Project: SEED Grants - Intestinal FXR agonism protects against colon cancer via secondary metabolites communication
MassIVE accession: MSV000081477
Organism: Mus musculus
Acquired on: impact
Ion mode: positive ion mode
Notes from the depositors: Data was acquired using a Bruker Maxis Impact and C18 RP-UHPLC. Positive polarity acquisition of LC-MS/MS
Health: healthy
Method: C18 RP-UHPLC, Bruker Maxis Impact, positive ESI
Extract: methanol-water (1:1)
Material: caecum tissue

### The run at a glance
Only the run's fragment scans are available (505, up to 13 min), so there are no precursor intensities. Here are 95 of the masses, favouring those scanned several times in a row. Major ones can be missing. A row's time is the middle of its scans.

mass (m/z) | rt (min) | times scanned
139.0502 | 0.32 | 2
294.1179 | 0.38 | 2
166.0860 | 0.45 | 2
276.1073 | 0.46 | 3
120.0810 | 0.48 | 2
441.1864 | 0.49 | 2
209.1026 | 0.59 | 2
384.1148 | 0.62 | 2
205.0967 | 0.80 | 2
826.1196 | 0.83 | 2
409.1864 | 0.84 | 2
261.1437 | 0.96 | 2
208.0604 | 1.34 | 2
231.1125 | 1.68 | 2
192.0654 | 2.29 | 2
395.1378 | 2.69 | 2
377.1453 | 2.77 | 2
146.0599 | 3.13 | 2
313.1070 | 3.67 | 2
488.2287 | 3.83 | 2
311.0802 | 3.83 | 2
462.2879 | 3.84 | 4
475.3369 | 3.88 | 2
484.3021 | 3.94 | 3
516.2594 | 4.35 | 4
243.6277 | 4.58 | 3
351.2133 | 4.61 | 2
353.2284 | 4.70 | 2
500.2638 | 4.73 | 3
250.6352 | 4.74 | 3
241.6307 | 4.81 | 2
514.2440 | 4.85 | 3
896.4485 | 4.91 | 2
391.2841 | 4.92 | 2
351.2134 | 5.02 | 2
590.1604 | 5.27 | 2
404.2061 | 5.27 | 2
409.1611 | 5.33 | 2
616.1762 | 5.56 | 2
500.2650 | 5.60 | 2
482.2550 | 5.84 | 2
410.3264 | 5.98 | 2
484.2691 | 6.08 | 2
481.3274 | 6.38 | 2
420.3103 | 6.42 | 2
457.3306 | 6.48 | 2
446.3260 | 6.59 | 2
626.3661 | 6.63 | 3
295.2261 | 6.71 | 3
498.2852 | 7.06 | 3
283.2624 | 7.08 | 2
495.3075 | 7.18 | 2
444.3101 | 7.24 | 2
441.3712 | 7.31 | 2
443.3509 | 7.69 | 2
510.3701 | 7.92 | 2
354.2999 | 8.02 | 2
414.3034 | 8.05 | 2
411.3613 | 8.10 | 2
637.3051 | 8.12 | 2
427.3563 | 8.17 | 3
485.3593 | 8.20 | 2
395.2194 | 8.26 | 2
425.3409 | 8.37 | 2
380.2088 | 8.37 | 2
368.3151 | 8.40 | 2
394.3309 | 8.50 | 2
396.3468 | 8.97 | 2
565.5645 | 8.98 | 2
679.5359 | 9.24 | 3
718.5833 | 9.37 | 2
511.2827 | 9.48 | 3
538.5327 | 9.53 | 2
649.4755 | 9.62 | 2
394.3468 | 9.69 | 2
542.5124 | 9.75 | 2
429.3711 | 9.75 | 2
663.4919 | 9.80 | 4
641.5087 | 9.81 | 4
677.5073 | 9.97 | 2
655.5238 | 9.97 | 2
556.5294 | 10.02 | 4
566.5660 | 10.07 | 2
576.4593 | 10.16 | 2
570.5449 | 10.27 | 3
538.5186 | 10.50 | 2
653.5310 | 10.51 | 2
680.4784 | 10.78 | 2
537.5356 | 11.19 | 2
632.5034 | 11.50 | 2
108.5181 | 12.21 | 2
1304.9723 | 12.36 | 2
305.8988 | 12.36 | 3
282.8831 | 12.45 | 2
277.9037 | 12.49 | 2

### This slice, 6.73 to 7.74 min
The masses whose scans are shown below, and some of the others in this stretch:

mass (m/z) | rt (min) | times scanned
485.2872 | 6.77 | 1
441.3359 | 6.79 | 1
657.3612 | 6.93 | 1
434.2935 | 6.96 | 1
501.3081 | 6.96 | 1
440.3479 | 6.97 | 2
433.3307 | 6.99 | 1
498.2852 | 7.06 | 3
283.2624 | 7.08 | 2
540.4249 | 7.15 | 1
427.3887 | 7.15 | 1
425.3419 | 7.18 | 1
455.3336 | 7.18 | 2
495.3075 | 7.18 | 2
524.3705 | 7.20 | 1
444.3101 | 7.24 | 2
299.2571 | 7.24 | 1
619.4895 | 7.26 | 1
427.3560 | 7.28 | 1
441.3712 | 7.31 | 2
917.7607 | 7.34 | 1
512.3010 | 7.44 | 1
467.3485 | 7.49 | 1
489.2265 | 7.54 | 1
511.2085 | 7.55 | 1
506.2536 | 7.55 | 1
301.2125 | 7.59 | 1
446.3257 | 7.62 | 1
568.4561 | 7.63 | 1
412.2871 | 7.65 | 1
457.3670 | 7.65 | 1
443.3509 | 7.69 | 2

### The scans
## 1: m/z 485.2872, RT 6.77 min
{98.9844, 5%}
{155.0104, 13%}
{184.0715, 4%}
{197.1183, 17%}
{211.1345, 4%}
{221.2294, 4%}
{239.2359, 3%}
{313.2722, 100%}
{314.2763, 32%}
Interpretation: Likely the lipid LPG 16:0 (C22H45O9P, [M+H]+). (p = 0.75)

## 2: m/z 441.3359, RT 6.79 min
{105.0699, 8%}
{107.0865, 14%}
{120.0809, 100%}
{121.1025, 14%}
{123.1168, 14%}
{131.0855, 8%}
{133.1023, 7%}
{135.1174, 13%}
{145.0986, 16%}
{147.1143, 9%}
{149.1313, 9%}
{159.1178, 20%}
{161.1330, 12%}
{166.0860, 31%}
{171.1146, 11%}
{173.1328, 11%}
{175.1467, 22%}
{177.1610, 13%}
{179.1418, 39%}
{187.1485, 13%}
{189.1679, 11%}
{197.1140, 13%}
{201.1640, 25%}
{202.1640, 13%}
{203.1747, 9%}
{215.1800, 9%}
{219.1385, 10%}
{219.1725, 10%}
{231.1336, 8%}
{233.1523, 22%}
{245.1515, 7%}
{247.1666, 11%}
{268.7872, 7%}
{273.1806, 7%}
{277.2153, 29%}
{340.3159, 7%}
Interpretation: Fragments with one fitting formula: 173.1328 C13H17+, 131.0855 C10H11+, 123.1168 C9H15+, 120.0809 C8H10N+, 105.0699 C8H9+. Often a marker: 120.0809 (phenylalanine immonium); isomers are possible. No confident formula. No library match.

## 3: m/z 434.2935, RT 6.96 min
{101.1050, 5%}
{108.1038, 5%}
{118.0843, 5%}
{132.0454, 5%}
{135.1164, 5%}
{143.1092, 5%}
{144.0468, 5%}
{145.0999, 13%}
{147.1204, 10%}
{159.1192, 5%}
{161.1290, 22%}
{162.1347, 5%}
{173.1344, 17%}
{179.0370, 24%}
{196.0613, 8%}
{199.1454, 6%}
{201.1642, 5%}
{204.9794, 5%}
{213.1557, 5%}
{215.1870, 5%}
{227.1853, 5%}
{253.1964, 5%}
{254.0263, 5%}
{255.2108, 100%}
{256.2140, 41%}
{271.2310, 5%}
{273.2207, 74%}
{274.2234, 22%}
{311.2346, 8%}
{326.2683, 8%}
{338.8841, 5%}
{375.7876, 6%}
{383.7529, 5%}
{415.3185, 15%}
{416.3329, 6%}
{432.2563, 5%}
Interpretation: Composition C22H44NO5S+; not identified further. A better scan would help confirm this. (p = 0.93)

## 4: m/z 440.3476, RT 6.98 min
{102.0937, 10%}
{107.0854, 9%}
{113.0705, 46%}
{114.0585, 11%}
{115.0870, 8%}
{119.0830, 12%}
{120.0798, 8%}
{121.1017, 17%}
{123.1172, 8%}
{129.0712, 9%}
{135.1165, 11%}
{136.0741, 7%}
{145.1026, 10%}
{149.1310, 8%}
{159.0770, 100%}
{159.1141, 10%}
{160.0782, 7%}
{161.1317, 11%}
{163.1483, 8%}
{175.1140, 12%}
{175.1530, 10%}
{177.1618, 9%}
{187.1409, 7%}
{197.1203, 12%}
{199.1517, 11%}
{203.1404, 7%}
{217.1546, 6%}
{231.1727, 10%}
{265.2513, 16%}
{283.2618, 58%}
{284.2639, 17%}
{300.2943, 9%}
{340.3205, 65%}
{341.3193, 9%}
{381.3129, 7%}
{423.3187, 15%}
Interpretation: Likely formula C24H45N3O4 ([M+H]+, ion C24H46N3O4+). (p = 0.77) Class: Carboxylic acids and derivatives.

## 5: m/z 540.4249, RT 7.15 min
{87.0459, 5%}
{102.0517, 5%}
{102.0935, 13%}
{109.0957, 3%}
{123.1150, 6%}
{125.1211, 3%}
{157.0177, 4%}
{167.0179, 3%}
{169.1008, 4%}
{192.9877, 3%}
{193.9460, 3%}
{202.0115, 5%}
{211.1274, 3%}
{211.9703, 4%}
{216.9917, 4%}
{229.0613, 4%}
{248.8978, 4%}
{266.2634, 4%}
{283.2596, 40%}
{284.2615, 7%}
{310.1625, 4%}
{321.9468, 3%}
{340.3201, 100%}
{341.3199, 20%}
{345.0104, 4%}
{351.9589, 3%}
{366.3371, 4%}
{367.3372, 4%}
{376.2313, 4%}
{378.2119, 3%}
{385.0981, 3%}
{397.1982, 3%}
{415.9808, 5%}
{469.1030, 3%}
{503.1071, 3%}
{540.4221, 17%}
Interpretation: Best ion formula, uncertain: C31H58NO6+. A better scan would help confirm this. (p = 0.86)

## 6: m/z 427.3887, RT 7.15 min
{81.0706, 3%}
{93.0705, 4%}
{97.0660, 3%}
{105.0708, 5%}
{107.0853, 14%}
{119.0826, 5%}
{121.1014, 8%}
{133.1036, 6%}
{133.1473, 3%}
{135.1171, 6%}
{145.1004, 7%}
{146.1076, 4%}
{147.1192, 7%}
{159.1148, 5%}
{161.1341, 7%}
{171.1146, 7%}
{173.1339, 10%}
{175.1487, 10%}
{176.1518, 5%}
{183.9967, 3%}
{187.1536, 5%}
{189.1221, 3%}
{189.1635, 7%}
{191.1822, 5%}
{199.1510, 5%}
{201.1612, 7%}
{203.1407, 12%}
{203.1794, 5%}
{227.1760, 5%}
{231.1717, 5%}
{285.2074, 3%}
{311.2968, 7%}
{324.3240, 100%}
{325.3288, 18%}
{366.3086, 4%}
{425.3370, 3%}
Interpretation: Best ion formula, uncertain: C25H51N2O3+.

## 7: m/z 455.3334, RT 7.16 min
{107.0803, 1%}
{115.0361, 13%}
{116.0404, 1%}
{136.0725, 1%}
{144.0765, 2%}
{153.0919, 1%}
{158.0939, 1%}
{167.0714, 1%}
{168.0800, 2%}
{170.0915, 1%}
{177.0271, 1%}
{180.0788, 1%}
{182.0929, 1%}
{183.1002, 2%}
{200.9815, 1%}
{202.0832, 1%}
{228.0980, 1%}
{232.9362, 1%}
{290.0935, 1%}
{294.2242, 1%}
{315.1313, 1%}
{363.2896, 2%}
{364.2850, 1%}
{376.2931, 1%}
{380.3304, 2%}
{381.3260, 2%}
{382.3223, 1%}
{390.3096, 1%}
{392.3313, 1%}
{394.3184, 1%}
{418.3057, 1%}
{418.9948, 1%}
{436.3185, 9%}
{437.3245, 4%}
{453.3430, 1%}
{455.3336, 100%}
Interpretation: Best ion formula, uncertain: C24H48NaO6+. (p = 0.80)

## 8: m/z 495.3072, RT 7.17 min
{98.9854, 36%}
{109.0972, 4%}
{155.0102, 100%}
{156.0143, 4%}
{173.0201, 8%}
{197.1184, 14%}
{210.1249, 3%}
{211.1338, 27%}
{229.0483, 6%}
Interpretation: Composition C24H48O8P+; not identified further. A better scan would help confirm this. (p = 0.93)

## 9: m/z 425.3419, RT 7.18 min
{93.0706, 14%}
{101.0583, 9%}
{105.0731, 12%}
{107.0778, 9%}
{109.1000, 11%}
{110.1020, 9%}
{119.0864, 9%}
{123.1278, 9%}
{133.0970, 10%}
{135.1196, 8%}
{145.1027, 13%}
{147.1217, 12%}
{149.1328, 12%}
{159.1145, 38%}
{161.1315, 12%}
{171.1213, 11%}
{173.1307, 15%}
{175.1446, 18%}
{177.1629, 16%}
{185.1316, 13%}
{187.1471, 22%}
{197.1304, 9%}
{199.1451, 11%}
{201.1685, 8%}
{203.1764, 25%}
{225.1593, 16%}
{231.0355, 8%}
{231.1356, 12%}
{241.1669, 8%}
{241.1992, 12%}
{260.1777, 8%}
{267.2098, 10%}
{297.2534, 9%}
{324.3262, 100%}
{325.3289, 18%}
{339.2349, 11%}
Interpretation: Best ion formula, uncertain: C29H45O2+. A better scan would help confirm this. Some main peaks are unassigned, so the spectrum may be mixed.

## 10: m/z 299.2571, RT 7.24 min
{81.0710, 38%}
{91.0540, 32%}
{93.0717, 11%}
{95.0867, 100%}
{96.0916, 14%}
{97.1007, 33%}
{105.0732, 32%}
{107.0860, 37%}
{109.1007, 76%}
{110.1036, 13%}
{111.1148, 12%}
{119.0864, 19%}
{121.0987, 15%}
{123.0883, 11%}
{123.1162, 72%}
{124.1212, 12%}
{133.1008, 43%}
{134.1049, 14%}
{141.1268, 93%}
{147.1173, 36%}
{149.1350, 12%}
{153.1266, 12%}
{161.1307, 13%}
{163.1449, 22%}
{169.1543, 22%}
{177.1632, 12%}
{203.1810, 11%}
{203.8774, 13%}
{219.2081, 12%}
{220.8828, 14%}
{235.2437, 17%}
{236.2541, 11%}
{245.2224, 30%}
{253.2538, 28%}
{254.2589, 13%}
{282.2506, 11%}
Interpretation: Composition C18H35O3+; not identified further. A better scan would help confirm this.

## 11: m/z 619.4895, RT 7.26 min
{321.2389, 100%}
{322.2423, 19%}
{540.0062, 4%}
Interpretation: Best ion formula, uncertain: C36H68NaO6+. (p = 0.82)

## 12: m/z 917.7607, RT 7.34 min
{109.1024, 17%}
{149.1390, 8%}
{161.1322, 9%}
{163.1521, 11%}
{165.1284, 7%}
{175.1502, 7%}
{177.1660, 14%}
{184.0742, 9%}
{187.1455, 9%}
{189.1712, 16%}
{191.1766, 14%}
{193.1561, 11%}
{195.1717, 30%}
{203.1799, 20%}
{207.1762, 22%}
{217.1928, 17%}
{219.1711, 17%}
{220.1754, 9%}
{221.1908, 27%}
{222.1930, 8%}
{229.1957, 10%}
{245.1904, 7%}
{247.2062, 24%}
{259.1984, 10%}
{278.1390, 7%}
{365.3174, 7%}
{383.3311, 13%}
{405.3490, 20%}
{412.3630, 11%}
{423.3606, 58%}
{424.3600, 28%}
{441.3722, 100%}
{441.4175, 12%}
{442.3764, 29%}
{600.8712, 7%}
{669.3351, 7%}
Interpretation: Best ion formula, uncertain: C60H101O6+. A better scan would help confirm this.

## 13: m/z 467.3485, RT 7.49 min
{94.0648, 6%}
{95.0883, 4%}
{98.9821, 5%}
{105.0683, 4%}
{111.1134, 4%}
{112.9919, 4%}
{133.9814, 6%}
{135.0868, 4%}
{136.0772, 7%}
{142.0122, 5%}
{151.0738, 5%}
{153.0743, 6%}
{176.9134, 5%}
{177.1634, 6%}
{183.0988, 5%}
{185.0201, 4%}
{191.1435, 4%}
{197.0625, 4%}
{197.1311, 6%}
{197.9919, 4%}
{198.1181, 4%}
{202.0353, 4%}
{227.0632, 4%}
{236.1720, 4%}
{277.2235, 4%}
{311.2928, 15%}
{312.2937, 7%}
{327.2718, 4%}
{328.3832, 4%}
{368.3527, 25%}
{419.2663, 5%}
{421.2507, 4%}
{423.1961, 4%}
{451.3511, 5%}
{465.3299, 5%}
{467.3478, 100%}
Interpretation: Composition C29H48NaO3+; not identified further. Another ion of the same compound would help confirm this.

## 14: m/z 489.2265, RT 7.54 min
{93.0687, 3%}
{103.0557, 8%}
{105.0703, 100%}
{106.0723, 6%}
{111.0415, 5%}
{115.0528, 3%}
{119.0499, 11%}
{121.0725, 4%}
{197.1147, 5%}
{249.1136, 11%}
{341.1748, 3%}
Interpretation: Best ion formula, uncertain: C30H33O6+. Another ion of the same compound would help confirm this. (p = 0.82)

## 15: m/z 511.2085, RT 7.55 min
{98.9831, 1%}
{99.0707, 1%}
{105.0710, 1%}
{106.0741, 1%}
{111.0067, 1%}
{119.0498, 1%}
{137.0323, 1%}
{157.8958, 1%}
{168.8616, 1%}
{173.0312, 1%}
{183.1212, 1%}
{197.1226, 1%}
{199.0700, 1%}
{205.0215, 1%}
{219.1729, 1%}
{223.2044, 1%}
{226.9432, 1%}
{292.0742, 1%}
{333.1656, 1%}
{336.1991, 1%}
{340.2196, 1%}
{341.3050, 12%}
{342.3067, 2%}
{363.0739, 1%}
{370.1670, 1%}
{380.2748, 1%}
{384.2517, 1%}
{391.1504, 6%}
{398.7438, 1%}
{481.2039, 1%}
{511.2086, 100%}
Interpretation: Best ion formula, uncertain: C30H32NaO6+. Another ion of the same compound would help confirm this.

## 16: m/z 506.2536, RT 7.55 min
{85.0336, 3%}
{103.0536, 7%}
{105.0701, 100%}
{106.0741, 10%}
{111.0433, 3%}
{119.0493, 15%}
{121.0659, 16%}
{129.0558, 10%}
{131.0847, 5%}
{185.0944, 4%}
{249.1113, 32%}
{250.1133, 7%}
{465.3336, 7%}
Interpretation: Tentatively Cc1ccc(C2OCC(C3OC(c4ccc(C)cc4)OC4COC(c5ccc(C)cc5)OC43)O2)cc1 or a related isomer (C30H32O6, [M+NH4]+). (p = 0.51).
Possible structures for C30H32O6 [M+NH4]+ (probability):
  Cc1ccc(C2OCC(C3OC(c4ccc(C)cc4)OC4COC(c5ccc(C)cc5)OC43)O2)cc1: 19%
  other: 81%

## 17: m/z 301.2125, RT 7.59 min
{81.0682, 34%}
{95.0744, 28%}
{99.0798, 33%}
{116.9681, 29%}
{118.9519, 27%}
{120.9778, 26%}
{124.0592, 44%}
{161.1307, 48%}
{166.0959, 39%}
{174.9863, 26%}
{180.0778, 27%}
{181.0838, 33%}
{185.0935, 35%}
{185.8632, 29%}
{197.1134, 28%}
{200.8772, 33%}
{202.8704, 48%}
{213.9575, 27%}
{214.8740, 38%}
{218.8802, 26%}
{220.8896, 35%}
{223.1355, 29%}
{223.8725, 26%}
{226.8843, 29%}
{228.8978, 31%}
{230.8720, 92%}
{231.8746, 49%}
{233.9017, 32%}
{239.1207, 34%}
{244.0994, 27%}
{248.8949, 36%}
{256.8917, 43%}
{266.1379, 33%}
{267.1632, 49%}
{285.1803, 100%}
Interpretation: Composition C18H30NaO2+; not identified further. Another ion of the same compound would help confirm this. Some main peaks are unassigned, so the spectrum may be mixed.

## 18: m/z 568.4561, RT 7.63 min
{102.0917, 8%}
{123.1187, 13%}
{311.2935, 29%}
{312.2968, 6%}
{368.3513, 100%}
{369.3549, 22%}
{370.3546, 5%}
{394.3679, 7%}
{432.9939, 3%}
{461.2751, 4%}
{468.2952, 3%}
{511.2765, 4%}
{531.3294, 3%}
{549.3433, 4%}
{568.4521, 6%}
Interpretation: Likely formula C33H61NO6 ([M+H]+, ion C33H62NO6+). A better scan would help confirm this. (p = 0.82).
Possible structures for C33H61NO6 [M+H]+ (probability):
  CCCCCCCCCCCCCCCCCC(=O)OCCN1C(C)(C)CC(OC(=O)CCC(=O)O)CC1(C)C (in silico): 18%
  other: 82%

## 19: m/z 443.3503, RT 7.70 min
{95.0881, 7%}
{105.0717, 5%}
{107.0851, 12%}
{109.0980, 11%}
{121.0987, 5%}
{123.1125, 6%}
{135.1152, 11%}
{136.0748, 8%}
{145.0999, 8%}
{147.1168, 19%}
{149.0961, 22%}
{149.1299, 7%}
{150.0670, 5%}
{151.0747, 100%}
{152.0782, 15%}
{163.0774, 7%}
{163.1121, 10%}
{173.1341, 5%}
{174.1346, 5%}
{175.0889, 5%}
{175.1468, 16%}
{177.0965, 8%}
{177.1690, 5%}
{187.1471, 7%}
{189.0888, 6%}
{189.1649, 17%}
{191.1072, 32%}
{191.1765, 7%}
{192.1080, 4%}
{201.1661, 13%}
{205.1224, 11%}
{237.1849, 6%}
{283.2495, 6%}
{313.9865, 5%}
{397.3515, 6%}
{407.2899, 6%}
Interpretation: Composition C29H47O3+; not identified further. A better scan would help confirm this. (p = 0.97)

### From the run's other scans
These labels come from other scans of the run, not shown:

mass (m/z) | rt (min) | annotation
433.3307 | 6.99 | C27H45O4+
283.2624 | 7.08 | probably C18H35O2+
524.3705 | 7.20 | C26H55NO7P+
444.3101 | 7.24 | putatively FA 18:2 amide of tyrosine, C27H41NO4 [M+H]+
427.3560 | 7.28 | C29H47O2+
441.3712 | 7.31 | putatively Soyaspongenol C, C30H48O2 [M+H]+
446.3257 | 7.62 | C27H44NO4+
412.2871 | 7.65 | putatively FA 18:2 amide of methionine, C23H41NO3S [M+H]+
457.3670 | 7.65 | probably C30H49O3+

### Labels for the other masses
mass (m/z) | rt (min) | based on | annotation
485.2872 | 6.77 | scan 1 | likely LPG 16:0, C22H45O9P [M+H]+
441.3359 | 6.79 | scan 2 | not assigned
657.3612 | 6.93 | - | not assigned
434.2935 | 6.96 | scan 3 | probably C22H44NO5S+
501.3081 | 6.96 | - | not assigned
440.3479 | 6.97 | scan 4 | probably C24H45N3O4 [M+H]+
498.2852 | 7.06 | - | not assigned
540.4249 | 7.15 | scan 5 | tentatively C31H58NO6+
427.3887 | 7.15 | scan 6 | tentatively C25H51N2O3+
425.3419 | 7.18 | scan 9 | tentatively C29H45O2+ (the spectrum may be mixed)
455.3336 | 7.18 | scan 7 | tentatively C24H48NaO6+
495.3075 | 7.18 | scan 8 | probably C24H48O8P+
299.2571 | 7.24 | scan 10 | probably C18H35O3+
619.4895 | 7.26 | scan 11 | tentatively C36H68NaO6+
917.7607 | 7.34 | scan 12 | tentatively C60H101O6+
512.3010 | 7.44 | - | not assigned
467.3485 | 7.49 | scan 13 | probably C29H48NaO3+
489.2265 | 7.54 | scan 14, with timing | probably [M+H]+ of the molecule that gives 506.2536 (C30H32O6), usually a lab contaminant
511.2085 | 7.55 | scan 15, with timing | probably [M+Na]+ of the molecule that gives 506.2536 (C30H32O6), usually a lab contaminant
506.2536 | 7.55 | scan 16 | tentatively Cc1ccc(C2OCC(C3OC(c4ccc(C)cc4)OC4COC(c5ccc(C)cc5)OC43)O2)cc1 or an isomer, C30H32O6 [M+NH4]+, usually a lab contaminant
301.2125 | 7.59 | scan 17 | probably C18H30NaO2+ (the spectrum may be mixed)
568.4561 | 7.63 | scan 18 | probably C33H61NO6 [M+H]+
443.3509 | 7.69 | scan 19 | probably C29H47O3+

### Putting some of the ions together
- At 7.55 min, 3 masses probably come from one molecule, tentatively Cc1ccc(C2OCC(C3OC(c4ccc(C)cc4)OC4COC(c5ccc(C)cc5)OC43)O2)cc1 or an isomer (C30H32O6), usually a lab contaminant: 506.2536 [M+NH4]+, 489.2265 [M+H]+ and 511.2085 [M+Na]+.